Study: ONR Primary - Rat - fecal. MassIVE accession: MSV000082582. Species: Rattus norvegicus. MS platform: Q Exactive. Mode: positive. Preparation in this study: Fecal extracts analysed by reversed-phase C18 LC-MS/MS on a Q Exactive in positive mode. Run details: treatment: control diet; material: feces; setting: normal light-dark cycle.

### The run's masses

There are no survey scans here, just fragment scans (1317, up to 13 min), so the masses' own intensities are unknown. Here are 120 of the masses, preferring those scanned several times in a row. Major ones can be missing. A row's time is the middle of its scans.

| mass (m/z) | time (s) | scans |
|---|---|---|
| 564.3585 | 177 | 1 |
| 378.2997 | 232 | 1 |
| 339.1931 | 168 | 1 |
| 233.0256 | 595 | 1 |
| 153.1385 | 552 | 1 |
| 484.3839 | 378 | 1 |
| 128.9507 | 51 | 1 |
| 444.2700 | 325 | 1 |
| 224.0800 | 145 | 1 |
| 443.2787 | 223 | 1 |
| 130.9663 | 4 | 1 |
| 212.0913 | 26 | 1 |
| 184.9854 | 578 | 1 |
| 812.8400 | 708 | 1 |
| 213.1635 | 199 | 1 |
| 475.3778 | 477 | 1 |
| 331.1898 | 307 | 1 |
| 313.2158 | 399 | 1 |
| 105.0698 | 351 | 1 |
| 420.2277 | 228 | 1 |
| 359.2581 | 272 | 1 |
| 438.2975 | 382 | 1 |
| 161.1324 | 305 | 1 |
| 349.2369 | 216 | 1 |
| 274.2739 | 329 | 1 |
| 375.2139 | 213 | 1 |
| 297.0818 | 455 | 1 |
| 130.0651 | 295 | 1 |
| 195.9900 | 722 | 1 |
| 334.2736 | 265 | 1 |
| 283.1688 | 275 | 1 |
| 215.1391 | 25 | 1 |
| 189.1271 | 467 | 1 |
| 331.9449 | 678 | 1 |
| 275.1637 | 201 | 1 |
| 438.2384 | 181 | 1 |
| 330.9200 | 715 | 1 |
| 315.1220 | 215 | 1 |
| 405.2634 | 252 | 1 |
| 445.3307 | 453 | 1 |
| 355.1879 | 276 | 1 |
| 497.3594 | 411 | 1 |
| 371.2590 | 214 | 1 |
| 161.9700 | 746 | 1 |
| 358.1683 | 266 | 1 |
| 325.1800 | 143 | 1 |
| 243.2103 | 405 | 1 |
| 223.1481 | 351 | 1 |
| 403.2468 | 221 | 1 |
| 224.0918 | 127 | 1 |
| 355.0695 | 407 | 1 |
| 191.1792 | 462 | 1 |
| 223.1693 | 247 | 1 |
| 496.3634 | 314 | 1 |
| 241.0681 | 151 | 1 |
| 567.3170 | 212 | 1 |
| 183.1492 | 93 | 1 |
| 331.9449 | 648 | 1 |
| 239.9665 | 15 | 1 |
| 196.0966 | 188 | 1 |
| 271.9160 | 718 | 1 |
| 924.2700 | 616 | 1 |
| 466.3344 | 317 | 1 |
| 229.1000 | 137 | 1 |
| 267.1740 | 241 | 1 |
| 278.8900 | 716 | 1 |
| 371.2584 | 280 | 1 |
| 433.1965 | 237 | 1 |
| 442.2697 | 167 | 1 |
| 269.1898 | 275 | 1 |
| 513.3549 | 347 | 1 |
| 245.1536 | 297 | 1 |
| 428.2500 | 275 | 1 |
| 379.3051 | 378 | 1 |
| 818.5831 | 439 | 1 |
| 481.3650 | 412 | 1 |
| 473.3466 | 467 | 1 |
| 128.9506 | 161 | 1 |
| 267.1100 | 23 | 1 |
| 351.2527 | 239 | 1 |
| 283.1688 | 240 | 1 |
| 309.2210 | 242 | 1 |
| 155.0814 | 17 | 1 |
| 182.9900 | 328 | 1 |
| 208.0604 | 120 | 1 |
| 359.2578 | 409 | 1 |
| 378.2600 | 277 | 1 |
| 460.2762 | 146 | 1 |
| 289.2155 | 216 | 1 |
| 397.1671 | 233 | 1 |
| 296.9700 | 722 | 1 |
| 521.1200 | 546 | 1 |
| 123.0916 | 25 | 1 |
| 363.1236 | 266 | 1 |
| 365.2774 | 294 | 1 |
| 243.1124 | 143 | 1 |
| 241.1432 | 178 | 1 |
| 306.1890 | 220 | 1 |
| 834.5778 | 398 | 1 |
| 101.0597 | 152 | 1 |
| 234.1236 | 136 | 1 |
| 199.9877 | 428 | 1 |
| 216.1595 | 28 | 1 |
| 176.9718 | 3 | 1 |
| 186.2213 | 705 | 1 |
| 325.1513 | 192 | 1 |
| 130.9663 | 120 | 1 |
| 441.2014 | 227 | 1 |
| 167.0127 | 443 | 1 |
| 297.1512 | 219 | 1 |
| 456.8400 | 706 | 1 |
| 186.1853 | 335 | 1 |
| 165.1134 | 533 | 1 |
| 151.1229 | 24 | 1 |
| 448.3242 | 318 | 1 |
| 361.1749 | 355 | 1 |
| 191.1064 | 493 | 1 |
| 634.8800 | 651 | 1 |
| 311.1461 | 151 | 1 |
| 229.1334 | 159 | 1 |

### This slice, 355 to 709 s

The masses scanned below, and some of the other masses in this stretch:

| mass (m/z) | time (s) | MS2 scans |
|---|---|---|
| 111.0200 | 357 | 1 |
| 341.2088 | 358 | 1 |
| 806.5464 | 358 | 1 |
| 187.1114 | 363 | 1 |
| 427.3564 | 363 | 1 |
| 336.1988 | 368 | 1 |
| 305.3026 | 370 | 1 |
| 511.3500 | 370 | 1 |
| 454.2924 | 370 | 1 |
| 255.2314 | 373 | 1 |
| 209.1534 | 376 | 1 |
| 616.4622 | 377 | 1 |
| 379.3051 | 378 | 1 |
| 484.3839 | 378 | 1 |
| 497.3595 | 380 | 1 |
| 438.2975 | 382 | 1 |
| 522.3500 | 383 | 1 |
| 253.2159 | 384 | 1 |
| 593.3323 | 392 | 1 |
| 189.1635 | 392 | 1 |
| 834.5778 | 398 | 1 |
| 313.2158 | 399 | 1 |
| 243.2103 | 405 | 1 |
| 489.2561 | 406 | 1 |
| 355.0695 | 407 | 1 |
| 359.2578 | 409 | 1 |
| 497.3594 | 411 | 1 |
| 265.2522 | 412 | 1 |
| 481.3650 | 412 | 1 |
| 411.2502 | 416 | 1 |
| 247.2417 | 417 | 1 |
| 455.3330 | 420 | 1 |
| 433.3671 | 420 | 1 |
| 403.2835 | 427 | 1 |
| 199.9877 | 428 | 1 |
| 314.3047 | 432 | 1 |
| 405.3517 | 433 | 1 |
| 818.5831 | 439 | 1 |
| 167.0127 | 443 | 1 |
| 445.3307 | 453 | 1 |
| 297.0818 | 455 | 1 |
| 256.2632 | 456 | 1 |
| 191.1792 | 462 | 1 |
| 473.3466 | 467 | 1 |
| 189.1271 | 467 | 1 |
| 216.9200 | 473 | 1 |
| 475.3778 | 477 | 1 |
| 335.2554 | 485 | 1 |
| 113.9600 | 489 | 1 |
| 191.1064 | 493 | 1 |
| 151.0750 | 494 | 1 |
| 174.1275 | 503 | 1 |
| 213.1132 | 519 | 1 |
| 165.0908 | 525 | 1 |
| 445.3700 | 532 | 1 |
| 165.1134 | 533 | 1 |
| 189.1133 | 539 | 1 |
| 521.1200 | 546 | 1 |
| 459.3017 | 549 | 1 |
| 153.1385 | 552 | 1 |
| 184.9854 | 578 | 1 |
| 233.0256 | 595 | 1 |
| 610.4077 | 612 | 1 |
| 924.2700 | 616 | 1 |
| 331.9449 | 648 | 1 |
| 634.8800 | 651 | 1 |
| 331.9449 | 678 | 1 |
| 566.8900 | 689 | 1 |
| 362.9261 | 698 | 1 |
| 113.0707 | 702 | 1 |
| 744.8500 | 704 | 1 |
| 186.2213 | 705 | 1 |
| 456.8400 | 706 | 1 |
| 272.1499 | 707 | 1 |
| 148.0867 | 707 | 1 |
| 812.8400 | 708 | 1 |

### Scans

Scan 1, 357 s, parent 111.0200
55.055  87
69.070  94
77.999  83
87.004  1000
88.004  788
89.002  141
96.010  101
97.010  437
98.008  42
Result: Not annotated.

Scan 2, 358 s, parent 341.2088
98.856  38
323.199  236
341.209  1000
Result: Ion formula probably C20H30NaO3+. This ion alone may not settle the call.

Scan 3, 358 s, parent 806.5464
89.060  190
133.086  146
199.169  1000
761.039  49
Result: Fragment formulas: 199.169 C12H23O2+, 133.086 C6H13O3+, 89.060 C4H9O2+. [M+NH4]+ of C38H76O16, probably CCCCCCCCCC(=O)OCCOCCOCCOCCOCCOCCOCCOCCOCCOCCOCCOCCOCCOCCO.
Structure candidates for C38H76O16 [M+NH4]+, most likely first:
CCCCCCCCCC(=O)OCCOCCOCCOCCOCCOCCOCCOCCOCCOCCOCCOCCOCCOCCO: 0.72
something else: 0.28

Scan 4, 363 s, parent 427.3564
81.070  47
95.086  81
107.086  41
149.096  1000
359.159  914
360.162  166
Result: The ion is C29H47O2+. A better scan would help confirm this.

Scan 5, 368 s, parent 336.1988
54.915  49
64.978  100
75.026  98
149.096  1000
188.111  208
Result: C19H30NO2S+; most likely C19H29NO2S as [M+H]+. No structure assigned.

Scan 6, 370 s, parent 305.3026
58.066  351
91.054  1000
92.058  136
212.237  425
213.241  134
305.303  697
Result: Likely Benzododecinium, CCCCCCCCCCCC[N+](C)(C)Cc1ccccc1 or a close isomer (C21H38N, [M]+). What was isolated is the M+1 isotope of that ion.

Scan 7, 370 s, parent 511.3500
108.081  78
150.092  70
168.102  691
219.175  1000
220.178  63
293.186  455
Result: Small ions: 150.092 C9H12NO+, 108.081 C7H10N+.

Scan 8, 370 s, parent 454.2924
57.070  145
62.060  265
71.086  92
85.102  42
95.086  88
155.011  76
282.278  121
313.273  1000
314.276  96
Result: Lipid: LPE 16:0 (C21H44NO7P, [M+H]+).

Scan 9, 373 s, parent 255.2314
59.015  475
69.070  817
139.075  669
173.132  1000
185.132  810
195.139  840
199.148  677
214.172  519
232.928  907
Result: Ion formula probably C16H31O2+.

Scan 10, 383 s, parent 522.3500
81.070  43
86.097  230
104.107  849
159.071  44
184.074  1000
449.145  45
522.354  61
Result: Small ions: 104.107 C5H14NO+, 86.097 C5H12N+.

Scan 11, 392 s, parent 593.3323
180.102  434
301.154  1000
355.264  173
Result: C33H45N4O6+; most likely C33H44N4O6 as [M+H]+. No structure assigned.
Structure candidates for C33H44N4O6 [M+H]+, most likely first:
Urobilinogen, CCC1=C(C)C(Cc2[nH]c(Cc3[nH]c(CC4NC(=O)C(C)=C4CC)c(C)c3CCC(=O)O)c(CCC(=O)O)c2C)NC1=O: 0.18
CCC1=C(C)C(Cc2[nH]c(Cc3[nH]c(C=C4NC(=O)C(C)C4CC)c(C)c3CCC(O)O)c(CCC(=O)O)c2C)=NC1=O: 0.05
CCC1=C(C)C(Cc2[nH]c(Cc3[nH]c(C=C4NC(O)C(C)C4CC)c(C)c3CCC(=O)O)c(CCC(=O)O)c2C)=NC1=O: 0.05
CCC1=C(C)C(Cc2[nH]c(Cc3[nH]c(CC4NC(=O)C(C)C4CC)c(C)c3CCC(=O)O)c(CCC(=O)O)c2C)=NC1=O: 0.04
something else: 0.68

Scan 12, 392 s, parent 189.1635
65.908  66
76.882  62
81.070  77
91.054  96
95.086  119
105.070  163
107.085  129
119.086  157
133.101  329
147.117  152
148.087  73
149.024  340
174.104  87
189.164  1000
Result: Peaks explained: 147.117 C11H15+, 133.101 C10H13+, 119.086 C9H11+, 105.070 C8H9+. The ion is C14H21+.
Structure candidates for C14H22O [M+H-H2O]+, most likely first:
C=C(C)C1CCC2(C)CCC(O)C=C2C1: 0.07
CC1(O)CCC2C=CCC3C(C21)C3(C)C (in silico): 0.03
CC1=CC2(C=CC(C)O2)C(C(C)C)CC1: 0.03
something else: 0.87

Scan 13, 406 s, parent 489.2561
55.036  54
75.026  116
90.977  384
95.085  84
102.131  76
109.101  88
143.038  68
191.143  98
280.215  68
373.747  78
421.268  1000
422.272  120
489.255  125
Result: Small ions: 109.101 C8H13+, 95.085 C7H11+.

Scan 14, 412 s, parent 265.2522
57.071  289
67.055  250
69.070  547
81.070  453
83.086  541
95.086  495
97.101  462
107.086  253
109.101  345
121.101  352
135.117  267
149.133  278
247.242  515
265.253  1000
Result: Neutral losses: H2O (water) to 247.242. [M+H-H2O]+ of FA 18:1, C18H34O2; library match, given at the level the spectrum supports.

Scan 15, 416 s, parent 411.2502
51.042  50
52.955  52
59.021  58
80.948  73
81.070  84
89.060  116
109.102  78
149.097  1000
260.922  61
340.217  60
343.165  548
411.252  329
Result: The ion is C24H36NaO4+. This ion alone may not settle the call.

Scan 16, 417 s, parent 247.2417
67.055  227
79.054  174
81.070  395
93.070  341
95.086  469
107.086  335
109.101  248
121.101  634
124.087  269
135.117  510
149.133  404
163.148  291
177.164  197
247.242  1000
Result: Elutes with scan 14, and the two masses fit one molecule, C18H34O2, as [M+H-H2O]+ there and [M+H-2H2O]+ here. So this ion is probably C18H31+.

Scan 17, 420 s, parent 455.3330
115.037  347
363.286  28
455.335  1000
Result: C24H48NaO6+; most likely C24H48O6 as [M+Na]+. No structure assigned.

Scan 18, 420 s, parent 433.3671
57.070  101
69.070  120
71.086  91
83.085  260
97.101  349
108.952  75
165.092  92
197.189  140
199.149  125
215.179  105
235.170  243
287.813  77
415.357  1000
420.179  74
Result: Ion formula probably C28H49O3+.

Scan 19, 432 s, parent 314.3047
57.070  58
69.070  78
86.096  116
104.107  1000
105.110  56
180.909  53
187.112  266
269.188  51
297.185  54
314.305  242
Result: C19H40NO2+; most likely C19H39NO2 as [M+H]+. No structure assigned.
Structure candidates for C19H39NO2 [M+H]+, most likely first:
N-[(2R)-1-hydroxy-3-methylbutan-2-yl]tetradecanamide, CCCCCCCCCCCCCC(=O)NC(CO)C(C)C: 0.16
something else: 0.84

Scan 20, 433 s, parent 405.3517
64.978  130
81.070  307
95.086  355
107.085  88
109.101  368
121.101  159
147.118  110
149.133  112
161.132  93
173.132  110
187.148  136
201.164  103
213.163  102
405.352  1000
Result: C30H45+; most likely C30H48O2 as [M+H-2H2O]+. No structure assigned.
Structure candidates for C30H48O2 [M+H-2H2O]+, most likely first:
Ganodermadiol, CC(=CCCC(C)C1CCC2(C)C3=CCC4C(C)(CCC(O)C4(C)C)C3=CCC12C)CO: 0.12
something else: 0.88

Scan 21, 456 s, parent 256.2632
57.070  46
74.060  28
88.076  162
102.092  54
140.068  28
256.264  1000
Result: Palmitamide, CCCCCCCCCCCCCCCC(N)=O or a close isomer (C16H33NO, [M+H]+).

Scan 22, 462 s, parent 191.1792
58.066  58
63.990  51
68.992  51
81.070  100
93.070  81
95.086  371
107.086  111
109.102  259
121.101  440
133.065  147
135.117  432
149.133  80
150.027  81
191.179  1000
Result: Fragment formulas: 135.117 C10H15+, 121.101 C9H13+, 109.102 C8H13+, 107.086 C8H11+, 95.086 C7H11+, 81.070 C6H9+. The ion is C14H23+.

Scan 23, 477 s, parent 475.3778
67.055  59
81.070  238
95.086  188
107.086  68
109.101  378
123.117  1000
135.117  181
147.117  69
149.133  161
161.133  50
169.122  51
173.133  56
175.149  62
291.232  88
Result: The ion is C30H51O4+.

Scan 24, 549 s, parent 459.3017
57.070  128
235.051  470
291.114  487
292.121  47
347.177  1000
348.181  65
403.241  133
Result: Peaks explained: 347.177 C20H28O3P+, 291.114 C16H20O3P+. C28H44O3P+; most likely C28H43O3P as [M+H]+. No structure assigned.
Structure candidates for C28H43O3P [M+H]+, most likely first:
bis(2,4-ditert-butylphenyl) hydrogen phosphite, CC(C)(C)c1ccc(OP(O)Oc2ccc(C(C)(C)C)cc2C(C)(C)C)c(C(C)(C)C)c1: 0.49
bis(3,5-ditert-butylphenyl) hydrogen phosphite, CC(C)(C)c1cc(OP(O)Oc2cc(C(C)(C)C)cc(C(C)(C)C)c2)cc(C(C)(C)C)c1: 0.03
bis(3,4-ditert-butylphenyl) hydrogen phosphite, CC(C)(C)c1ccc(OP(O)Oc2ccc(C(C)(C)C)c(C(C)(C)C)c2)cc1C(C)(C)C: 0.03
something else: 0.45

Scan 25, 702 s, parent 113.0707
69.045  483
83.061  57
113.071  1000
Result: Peaks explained: 83.061 C4H7N2+, 69.045 C3H5N2+. The ion is C5H9N2O+.

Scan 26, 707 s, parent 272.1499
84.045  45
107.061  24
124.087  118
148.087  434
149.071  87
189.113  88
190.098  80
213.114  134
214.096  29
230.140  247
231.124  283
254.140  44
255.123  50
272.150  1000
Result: The ion is C14H18N5O+. This ion alone may not settle the call.

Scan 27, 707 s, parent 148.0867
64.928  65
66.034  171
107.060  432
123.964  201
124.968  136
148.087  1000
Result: Assigned product ions: 107.060 C6H7N2+, 66.034 C4H4N+. The ion is C8H10N3+.

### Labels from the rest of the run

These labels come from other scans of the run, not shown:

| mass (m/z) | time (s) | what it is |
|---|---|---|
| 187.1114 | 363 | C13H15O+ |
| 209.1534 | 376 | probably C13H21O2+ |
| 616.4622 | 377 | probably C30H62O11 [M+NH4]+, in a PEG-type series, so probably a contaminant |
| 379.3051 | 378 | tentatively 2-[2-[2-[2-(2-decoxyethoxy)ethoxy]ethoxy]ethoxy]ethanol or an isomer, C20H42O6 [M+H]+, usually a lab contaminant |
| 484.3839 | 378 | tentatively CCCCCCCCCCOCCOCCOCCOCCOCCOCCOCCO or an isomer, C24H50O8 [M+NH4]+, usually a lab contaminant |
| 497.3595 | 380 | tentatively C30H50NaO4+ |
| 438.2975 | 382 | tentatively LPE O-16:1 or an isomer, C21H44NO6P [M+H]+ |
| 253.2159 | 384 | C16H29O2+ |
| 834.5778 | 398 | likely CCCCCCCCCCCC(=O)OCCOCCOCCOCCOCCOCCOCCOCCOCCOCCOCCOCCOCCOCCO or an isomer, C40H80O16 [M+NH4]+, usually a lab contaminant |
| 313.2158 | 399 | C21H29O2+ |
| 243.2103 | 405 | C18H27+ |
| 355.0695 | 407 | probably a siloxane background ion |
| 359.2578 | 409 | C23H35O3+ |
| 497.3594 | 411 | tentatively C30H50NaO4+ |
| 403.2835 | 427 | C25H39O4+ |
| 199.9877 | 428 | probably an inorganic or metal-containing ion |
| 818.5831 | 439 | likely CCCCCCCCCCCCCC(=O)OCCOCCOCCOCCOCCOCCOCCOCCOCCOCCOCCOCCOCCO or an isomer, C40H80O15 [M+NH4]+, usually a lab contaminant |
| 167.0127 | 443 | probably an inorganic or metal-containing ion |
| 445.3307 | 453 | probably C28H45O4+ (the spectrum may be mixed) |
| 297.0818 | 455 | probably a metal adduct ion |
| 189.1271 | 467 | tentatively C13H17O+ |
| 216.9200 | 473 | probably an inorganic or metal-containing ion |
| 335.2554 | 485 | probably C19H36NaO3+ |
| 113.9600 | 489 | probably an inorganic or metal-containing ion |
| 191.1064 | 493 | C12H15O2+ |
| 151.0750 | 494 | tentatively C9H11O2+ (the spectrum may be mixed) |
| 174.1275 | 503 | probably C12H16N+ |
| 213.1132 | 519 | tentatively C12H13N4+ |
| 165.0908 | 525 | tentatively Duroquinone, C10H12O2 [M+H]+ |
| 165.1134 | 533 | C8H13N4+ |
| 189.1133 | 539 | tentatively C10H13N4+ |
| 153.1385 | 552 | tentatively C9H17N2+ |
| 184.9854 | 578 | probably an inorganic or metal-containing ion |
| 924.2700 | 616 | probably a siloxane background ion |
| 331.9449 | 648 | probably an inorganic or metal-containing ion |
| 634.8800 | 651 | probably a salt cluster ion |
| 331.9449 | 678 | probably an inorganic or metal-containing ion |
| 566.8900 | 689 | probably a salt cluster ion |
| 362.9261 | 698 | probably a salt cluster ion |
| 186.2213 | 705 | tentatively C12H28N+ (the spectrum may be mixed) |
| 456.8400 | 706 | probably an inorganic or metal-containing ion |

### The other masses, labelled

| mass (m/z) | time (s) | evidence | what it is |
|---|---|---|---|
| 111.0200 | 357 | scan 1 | no label |
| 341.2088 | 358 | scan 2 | tentatively C20H30NaO3+ |
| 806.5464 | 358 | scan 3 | likely CCCCCCCCCC(=O)OCCOCCOCCOCCOCCOCCOCCOCCOCCOCCOCCOCCOCCOCCO, C38H76O16 [M+NH4]+, usually a lab contaminant |
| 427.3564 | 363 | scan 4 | probably C29H47O2+ |
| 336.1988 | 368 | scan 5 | probably C19H29NO2S [M+H]+ |
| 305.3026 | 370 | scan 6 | perhaps an isotope peak of C21H38N+ |
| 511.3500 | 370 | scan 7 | no label |
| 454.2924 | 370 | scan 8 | LPE 16:0, C21H44NO7P [M+H]+ |
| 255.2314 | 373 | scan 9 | tentatively C16H31O2+ |
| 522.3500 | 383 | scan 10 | no label |
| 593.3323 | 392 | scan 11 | probably C33H44N4O6 [M+H]+ |
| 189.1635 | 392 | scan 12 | C14H21+ |
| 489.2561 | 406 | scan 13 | no label |
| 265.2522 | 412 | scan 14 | putatively FA 18:1, C18H34O2 [M+H-H2O]+ |
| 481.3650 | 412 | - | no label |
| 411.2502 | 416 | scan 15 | probably C24H36NaO4+ |
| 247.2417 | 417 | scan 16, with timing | probably [M+H-2H2O]+ of the molecule that gives 265.2522 (putatively FA 18:1) |
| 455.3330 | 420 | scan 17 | probably C24H48O6 [M+Na]+ |
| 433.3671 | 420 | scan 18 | tentatively C28H49O3+ |
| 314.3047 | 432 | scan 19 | probably C19H39NO2 [M+H]+ |
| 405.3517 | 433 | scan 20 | probably C30H48O2 [M+H-2H2O]+ |
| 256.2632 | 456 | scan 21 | Palmitamide or an isomer, C16H33NO [M+H]+, usually a lab contaminant |
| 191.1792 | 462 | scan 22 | C14H23+ |
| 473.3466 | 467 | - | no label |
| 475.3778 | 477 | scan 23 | C30H51O4+ |
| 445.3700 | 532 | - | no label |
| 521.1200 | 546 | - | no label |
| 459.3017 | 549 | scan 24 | probably C28H43O3P [M+H]+ |
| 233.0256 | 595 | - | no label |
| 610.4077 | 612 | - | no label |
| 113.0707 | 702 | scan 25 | C5H9N2O+ |
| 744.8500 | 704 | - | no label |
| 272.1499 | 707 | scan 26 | probably C14H18N5O+ |
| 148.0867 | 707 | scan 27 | C8H10N3+ |
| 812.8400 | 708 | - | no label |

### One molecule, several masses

- At 412 s, 2 masses probably come from one molecule, putatively FA 18:1 (C18H34O2): 265.2522 [M+H-H2O]+ and 247.2417 [M+H-2H2O]+.